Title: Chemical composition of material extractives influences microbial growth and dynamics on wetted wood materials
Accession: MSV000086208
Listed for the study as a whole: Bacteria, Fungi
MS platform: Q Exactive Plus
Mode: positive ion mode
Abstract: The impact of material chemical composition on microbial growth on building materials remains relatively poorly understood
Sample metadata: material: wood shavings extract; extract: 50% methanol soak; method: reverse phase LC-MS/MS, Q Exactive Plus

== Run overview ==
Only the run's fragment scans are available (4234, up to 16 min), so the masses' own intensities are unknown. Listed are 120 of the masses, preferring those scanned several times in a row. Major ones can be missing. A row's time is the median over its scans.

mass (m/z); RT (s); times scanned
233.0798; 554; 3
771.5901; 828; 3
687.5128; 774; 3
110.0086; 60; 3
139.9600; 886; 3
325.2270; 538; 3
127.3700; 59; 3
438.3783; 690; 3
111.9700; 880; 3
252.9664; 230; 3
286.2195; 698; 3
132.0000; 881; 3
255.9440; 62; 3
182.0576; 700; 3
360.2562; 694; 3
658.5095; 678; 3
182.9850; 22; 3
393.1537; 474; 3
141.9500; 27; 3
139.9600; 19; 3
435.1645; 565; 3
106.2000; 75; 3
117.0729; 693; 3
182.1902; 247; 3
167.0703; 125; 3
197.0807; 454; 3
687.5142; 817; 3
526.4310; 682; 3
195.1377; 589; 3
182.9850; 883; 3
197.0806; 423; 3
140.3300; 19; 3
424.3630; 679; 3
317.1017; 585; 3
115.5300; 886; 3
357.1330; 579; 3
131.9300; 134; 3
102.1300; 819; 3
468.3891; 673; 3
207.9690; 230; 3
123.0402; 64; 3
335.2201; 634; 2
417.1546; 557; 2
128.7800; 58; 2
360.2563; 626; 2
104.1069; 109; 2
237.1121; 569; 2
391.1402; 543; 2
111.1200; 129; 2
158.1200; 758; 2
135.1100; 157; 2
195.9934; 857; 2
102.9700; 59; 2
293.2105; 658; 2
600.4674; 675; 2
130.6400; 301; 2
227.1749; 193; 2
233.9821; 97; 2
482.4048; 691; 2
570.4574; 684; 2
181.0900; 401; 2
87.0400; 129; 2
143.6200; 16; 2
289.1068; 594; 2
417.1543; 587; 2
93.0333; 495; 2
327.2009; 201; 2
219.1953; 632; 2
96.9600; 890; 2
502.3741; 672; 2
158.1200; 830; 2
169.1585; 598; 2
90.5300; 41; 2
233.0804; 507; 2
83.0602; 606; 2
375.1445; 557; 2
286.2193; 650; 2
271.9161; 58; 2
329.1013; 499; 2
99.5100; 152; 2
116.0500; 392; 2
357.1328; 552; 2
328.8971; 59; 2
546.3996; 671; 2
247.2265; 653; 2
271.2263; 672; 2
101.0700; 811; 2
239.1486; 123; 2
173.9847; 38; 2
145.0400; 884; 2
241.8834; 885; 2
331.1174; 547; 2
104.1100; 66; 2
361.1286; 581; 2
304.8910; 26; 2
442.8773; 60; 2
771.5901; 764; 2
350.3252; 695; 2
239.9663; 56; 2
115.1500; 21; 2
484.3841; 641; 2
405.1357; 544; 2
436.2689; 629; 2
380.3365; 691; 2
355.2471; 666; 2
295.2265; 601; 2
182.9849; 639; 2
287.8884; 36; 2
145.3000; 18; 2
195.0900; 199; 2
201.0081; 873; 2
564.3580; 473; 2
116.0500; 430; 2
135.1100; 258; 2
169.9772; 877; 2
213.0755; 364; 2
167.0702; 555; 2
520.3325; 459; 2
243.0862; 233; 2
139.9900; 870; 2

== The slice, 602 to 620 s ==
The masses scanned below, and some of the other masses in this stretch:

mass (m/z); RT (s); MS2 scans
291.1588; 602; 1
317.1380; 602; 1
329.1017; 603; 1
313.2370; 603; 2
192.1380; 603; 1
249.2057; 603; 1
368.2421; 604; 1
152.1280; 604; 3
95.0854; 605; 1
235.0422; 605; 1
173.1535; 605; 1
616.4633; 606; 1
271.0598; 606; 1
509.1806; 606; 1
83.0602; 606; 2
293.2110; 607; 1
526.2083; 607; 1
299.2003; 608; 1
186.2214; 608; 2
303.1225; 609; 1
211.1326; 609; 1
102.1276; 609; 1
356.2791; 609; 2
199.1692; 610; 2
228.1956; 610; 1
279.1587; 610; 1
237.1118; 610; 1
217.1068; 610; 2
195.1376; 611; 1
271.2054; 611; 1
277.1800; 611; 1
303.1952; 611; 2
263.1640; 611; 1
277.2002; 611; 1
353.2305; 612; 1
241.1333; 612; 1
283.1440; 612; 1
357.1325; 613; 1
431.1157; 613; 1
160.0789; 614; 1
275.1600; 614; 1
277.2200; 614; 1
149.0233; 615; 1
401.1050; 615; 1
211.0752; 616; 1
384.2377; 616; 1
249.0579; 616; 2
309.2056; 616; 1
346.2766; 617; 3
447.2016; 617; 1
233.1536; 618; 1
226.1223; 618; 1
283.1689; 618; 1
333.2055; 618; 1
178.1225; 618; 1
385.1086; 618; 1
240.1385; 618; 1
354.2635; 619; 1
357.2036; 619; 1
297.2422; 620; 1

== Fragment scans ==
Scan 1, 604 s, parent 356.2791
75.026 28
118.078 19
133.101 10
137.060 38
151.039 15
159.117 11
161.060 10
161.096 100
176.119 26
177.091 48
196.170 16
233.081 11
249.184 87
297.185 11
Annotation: [M+NH4]+ of C20H34O4; best candidate, uncertain: 1,4-bis(2-tert-butylperoxypropan-2-yl)benzene, CC(C)(C)OOC(C)(C)c1ccc(C(C)(C)OOC(C)(C)C)cc1.
Candidates for C20H34O4 [M+NH4]+, with the chance of each: 1,4-bis(2-tert-butylperoxypropan-2-yl)benzene, CC(C)(C)OOC(C)(C)c1ccc(C(C)(C)OOC(C)(C)C)cc1 (0.52) | other (0.48)

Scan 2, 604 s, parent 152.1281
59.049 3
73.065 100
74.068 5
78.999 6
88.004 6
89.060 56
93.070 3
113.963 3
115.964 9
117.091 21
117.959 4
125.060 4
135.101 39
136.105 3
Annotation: [M+NH4]+ of C6H14O3; best candidate, uncertain: 2-(2-Ethoxyethoxy)ethanol, CCOCCOCCO. Class: Organooxygen compounds.
Candidates for C6H14O3 [M+NH4]+, with the chance of each: 2-(2-Ethoxyethoxy)ethanol, CCOCCOCCO (0.57) | other (0.43)

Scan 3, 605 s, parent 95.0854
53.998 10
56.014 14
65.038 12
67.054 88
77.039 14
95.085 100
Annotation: The ion is C7H11+.

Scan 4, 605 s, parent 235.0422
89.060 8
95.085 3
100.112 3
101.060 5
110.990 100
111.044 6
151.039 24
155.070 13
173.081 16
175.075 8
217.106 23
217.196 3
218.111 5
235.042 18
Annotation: Ion formula probably C12H11O3S+.

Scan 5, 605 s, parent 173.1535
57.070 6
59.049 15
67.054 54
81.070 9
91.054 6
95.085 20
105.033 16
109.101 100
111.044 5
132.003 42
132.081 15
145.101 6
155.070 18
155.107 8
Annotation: C10H21O2+; most likely C10H20O2 as [M+H]+. No structure assigned.
Candidates for C10H20O2 [M+H]+, with the chance of each: Terpin, CC1(O)CCC(C(C)(C)O)CC1 (0.07) | P-Menthane-3,8-diol, CC1CCC(C(C)(C)O)C(O)C1 (0.03) | other (0.90)

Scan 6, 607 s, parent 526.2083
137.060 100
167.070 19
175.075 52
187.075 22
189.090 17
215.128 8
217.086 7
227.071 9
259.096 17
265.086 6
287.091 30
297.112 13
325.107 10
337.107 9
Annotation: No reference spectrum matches. Ranked ion formulas (unconfirmed): C28H32NO9+, score 0.12.

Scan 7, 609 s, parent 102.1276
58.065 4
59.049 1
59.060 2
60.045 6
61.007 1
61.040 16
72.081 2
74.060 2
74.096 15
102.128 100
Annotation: The ion is C6H16N+.

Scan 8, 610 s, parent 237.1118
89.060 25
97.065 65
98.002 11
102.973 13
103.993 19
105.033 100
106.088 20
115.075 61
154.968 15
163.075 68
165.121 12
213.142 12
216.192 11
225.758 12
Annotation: C13H17O4+; most likely C13H16O4 as [M+H]+. No structure assigned.
Candidates for C13H16O4 [M+H]+, with the chance of each: [(2S)-4-hydroxy-2-methyloxolan-2-yl]methyl benzoate, CC1(COC(=O)c2ccccc2)CC(O)CO1 (0.06) | CC(=O)COCC(C)OC(=O)c1ccccc1 (in silico) (0.05) | 6-benzoyloxyhexanoic acid, O=C(O)CCCCCOC(=O)c1ccccc1 (0.03) | other (0.86)

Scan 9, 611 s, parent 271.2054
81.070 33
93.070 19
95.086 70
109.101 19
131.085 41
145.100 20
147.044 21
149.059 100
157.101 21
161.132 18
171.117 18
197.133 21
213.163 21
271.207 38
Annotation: The ion is C19H27O+.
Candidates, with the chance of each: androstanedione, CC12CCC3C(CCC4CC(=O)CCC43C)C1CCC2=O as [M+H-H2O]+ (0.11) | CC12CCC3C(C=CC4=CCCCC43C)C1CCC2=O as [M+H]+ (0.09) | CC12CCC(=O)CC1CCC1C3CC=C4CC43CCC12 as [M+H]+ (in silico) (0.03) | other (0.77)

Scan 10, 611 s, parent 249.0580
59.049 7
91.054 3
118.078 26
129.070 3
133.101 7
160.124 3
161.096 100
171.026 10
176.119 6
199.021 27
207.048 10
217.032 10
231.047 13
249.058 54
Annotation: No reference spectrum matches. Ranked ion formulas (unconfirmed): C13H13O3S+, score 0.82. Neutral losses: H2O to 231.047. Fragments with one fitting formula: 59.049 C3H7O+.

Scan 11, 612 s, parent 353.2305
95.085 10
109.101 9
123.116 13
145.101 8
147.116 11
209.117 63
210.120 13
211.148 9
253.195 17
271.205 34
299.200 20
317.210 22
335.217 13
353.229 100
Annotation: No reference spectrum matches. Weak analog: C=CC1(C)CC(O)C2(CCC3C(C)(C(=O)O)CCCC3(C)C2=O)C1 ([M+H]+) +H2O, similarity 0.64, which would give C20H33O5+. Ranked ion formulas (unconfirmed): C20H33O5+, score 0.71. Neutral losses: H2O to 335.217, 2 H2O to 317.210, 3 H2O to 299.200. Fragments with one fitting formula: 145.101 C11H13+.

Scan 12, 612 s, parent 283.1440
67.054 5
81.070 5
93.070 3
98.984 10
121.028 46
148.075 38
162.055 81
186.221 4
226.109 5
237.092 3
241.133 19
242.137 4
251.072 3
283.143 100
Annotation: [M+H]+ of C17H18N2O2; best candidate, uncertain: N-[4-[4-(dimethylamino)benzoyl]phenyl]acetamide, CC(=O)Nc1ccc(C(=O)c2ccc(N(C)C)cc2)cc1. Class: Benzene and substituted derivatives.
Candidates for C17H18N2O2 [M+H]+, with the chance of each: N-[4-[4-(dimethylamino)benzoyl]phenyl]acetamide, CC(=O)Nc1ccc(C(=O)c2ccc(N(C)C)cc2)cc1 (0.54) | other (0.46)

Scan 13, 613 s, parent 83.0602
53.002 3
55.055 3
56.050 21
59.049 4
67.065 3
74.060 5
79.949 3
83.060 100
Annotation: The ion is C4H7N2+. This scan alone may not settle the call.

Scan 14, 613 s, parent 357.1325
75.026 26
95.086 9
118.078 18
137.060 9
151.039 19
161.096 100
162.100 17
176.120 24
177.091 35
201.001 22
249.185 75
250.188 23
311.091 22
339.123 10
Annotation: C20H21O6+; most likely C20H20O6 as [M+H]+. No structure assigned.
Candidates for C20H20O6 [M+H]+, with the chance of each: Conidendrin, COc1cc(C2c3cc(O)c(OC)cc3CC3C(=O)OCC32)ccc1O (0.10) | Pluviatilol, COc1cc(C2OCC3C(c4ccc5c(c4)OCO5)OCC23)ccc1O (0.04) | other (0.86)

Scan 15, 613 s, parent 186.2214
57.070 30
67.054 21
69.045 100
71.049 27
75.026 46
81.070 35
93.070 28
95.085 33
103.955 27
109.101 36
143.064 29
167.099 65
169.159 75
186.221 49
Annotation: Ion formula probably C12H28N+. This scan alone may not settle the call. Much of the strong signal is not assigned to this ion.

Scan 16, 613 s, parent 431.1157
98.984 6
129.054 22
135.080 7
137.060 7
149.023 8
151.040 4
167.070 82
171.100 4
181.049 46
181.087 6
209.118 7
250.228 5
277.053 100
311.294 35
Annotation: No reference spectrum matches. Ranked ion formulas (unconfirmed): C16H24NaO12+, score 0.38; C18H23O12+, score 0.24; C22H23O7S+, score 0.10.

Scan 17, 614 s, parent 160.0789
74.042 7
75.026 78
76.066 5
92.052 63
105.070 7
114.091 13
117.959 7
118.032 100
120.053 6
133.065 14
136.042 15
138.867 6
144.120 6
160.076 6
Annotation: Ion formula probably C7H14NOS+.

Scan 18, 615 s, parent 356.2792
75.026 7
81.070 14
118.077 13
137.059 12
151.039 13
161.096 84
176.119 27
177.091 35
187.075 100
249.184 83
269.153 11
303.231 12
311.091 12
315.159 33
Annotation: Ion formula probably C20H38NO4+. This scan alone may not settle the call.

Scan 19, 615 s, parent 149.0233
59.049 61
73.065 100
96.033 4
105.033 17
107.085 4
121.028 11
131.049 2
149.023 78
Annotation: Ion formula probably C8H5O3+. This scan alone may not settle the call. Much of the strong signal is not assigned to this ion.

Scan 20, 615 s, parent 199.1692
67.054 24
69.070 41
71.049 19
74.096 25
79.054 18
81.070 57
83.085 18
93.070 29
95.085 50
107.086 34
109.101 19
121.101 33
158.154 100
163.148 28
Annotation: C12H23O2+; most likely C12H22O2 as [M+H]+. No structure assigned.

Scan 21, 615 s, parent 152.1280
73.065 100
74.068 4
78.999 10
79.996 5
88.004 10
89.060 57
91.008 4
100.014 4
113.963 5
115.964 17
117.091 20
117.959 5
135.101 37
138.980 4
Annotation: [M+NH4]+ of C6H14O3; best candidate, uncertain: 2-(2-Ethoxyethoxy)ethanol, CCOCCOCCO. Class: Organooxygen compounds.
Candidates for C6H14O3 [M+NH4]+, with the chance of each: 2-(2-Ethoxyethoxy)ethanol, CCOCCOCCO (0.58) | other (0.42)

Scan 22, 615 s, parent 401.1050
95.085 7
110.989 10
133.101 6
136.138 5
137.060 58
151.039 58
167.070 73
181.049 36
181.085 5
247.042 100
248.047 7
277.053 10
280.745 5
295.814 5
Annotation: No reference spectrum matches. Ranked ion formulas (unconfirmed): C21H21O6S+, score 0.41; C17H21O11+, score 0.16.

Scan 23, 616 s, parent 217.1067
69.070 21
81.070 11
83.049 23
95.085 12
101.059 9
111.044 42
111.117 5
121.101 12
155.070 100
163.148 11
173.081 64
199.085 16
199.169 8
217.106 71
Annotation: The ion is C10H17O5+.

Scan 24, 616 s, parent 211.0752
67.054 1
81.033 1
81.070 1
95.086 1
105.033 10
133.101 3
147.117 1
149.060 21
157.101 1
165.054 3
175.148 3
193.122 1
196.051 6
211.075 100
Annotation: C14H11O2+; most likely C14H10O2 as [M+H]+. No structure assigned.

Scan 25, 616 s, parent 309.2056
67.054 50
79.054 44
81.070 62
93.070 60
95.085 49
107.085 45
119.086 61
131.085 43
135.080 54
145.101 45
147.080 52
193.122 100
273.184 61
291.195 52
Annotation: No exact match. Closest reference: FA 18:2;O3 ([M+H-H2O]+ 311.2217), shifted by -2.0157 (-H2). That gives C18H29O4+. The formula is firmer than the structure.

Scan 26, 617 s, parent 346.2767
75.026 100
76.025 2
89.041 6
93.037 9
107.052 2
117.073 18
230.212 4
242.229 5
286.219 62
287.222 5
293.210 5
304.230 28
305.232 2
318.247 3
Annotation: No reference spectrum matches. Ranked ion formulas (unconfirmed): C19H40NO2S+, score 0.20. Neutral losses: C3H6 to 304.230.

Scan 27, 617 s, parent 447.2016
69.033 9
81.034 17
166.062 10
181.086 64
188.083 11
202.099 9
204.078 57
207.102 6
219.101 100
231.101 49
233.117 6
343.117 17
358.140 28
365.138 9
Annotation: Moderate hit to epiyangambin, COc1cc(C2OCC3C(c4cc(OC)c(OC)c(OC)c4)OCC23)cc(OC)c1OC; C24H30O8 as [M+H]+. The formula is firmer than the structure. (Lignans, neolignans and related compounds > Furanoid lignans)

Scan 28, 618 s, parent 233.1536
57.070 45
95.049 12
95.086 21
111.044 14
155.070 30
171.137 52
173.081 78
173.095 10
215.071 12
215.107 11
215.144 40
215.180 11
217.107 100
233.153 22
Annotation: The ion is C15H21O2+.

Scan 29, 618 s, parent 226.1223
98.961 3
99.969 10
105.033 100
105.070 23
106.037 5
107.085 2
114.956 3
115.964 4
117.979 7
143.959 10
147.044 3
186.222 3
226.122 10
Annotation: The ion is C15H16NO+. Class: Benzene and substituted derivatives.

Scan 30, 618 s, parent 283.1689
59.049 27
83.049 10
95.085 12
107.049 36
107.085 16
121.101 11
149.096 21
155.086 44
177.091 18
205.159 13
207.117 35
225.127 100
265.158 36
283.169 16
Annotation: The ion is C19H23O2+.

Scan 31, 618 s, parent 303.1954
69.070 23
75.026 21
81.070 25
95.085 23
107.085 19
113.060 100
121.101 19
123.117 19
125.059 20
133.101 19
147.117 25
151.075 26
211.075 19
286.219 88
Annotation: Ion formula probably C19H27O3+.
Candidates for C19H26O3 [M+H]+, with the chance of each: formestane, CC12CCC3C(CCC4=C(O)C(=O)CCC43C)C1CCC2=O (0.25) | carlactone, CC(C=CC1=C(C)CCCC1(C)C)=COC1C=C(C)C(=O)O1 (0.04) | other (0.71)

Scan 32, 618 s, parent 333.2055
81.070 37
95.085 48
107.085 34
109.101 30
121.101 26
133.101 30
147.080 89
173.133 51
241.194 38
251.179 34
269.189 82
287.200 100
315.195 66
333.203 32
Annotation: The ion is C20H29O4+.

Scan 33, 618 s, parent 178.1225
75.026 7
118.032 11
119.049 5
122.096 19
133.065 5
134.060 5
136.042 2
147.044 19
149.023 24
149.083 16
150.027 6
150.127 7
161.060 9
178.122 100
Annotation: The ion is C11H16NO+.

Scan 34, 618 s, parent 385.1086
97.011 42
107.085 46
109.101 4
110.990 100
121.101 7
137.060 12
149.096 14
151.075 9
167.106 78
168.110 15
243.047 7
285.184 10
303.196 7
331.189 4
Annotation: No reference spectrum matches. Ranked ion formulas (unconfirmed): C21H21O5S+, score 0.14. Fragments with one fitting formula: 107.085 C8H11+.

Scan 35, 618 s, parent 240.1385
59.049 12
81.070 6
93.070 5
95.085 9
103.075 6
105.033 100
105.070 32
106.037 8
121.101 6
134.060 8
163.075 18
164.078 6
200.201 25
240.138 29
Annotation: Ion formula probably C16H18NO+.

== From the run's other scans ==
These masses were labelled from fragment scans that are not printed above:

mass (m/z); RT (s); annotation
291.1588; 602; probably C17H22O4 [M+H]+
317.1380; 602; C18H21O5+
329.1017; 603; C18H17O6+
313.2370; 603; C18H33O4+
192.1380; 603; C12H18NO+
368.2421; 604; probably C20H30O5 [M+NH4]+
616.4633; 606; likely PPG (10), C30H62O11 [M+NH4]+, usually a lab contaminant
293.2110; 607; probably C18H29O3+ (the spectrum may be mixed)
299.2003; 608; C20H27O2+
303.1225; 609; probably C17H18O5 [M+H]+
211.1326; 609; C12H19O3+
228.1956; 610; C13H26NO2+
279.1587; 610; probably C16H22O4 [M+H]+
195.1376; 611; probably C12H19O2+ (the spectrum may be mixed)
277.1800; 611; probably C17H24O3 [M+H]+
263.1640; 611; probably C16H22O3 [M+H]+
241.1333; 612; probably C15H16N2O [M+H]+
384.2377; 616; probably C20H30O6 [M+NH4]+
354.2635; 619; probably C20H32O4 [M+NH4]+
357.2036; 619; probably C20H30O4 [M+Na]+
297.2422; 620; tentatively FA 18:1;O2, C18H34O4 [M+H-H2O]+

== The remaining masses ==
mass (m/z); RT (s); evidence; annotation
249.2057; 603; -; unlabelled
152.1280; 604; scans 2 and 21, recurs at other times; tentatively 2-(2-Ethoxyethoxy)ethanol, C6H14O3 [M+NH4]+, usually a lab contaminant (perhaps background, or a peak's tail)
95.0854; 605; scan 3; C7H11+
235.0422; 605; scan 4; tentatively C12H11O3S+
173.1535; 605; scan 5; probably C10H20O2 [M+H]+
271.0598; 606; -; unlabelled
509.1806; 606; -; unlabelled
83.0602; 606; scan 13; probably C4H7N2+
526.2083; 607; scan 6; unlabelled
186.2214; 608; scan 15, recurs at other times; tentatively C12H28N+ (the spectrum may be mixed) (perhaps background, or a peak's tail)
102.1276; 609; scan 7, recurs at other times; probably C6H16N+ (perhaps background, or a peak's tail)
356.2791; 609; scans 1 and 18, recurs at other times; tentatively 1,4-bis(2-tert-butylperoxypropan-2-yl)benzene, C20H34O4 [M+NH4]+, usually a lab contaminant (perhaps background, or a peak's tail)
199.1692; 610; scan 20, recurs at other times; probably C12H22O2 [M+H]+ (perhaps background, or a peak's tail)
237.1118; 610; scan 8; probably C13H16O4 [M+H]+
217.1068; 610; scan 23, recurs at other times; C10H17O5+ (perhaps background, or a peak's tail)
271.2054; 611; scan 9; C19H27O+
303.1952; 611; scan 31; tentatively C19H27O3+
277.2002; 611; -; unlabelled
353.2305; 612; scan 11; unlabelled
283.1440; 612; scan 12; tentatively N-[4-[4-(dimethylamino)benzoyl]phenyl]acetamide, C17H18N2O2 [M+H]+
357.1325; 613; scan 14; probably C20H20O6 [M+H]+
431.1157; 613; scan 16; unlabelled
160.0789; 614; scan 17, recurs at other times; tentatively C7H14NOS+ (perhaps background, or a peak's tail)
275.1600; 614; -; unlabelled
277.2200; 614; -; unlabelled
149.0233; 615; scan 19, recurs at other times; tentatively C8H5O3+ (the spectrum may be mixed) (perhaps background, or a peak's tail)
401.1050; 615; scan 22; unlabelled
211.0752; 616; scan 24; probably C14H10O2 [M+H]+
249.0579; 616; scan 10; unlabelled
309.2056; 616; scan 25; C18H29O4+
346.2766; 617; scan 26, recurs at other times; unlabelled (perhaps background, or a peak's tail)
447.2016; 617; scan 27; tentatively epiyangambin or an isomer, C24H30O8 [M+H]+
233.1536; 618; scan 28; probably C15H21O2+
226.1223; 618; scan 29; C15H16NO+
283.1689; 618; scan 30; C19H23O2+
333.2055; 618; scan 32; C20H29O4+
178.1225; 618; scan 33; probably C11H16NO+
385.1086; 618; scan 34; unlabelled
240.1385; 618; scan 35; tentatively C16H18NO+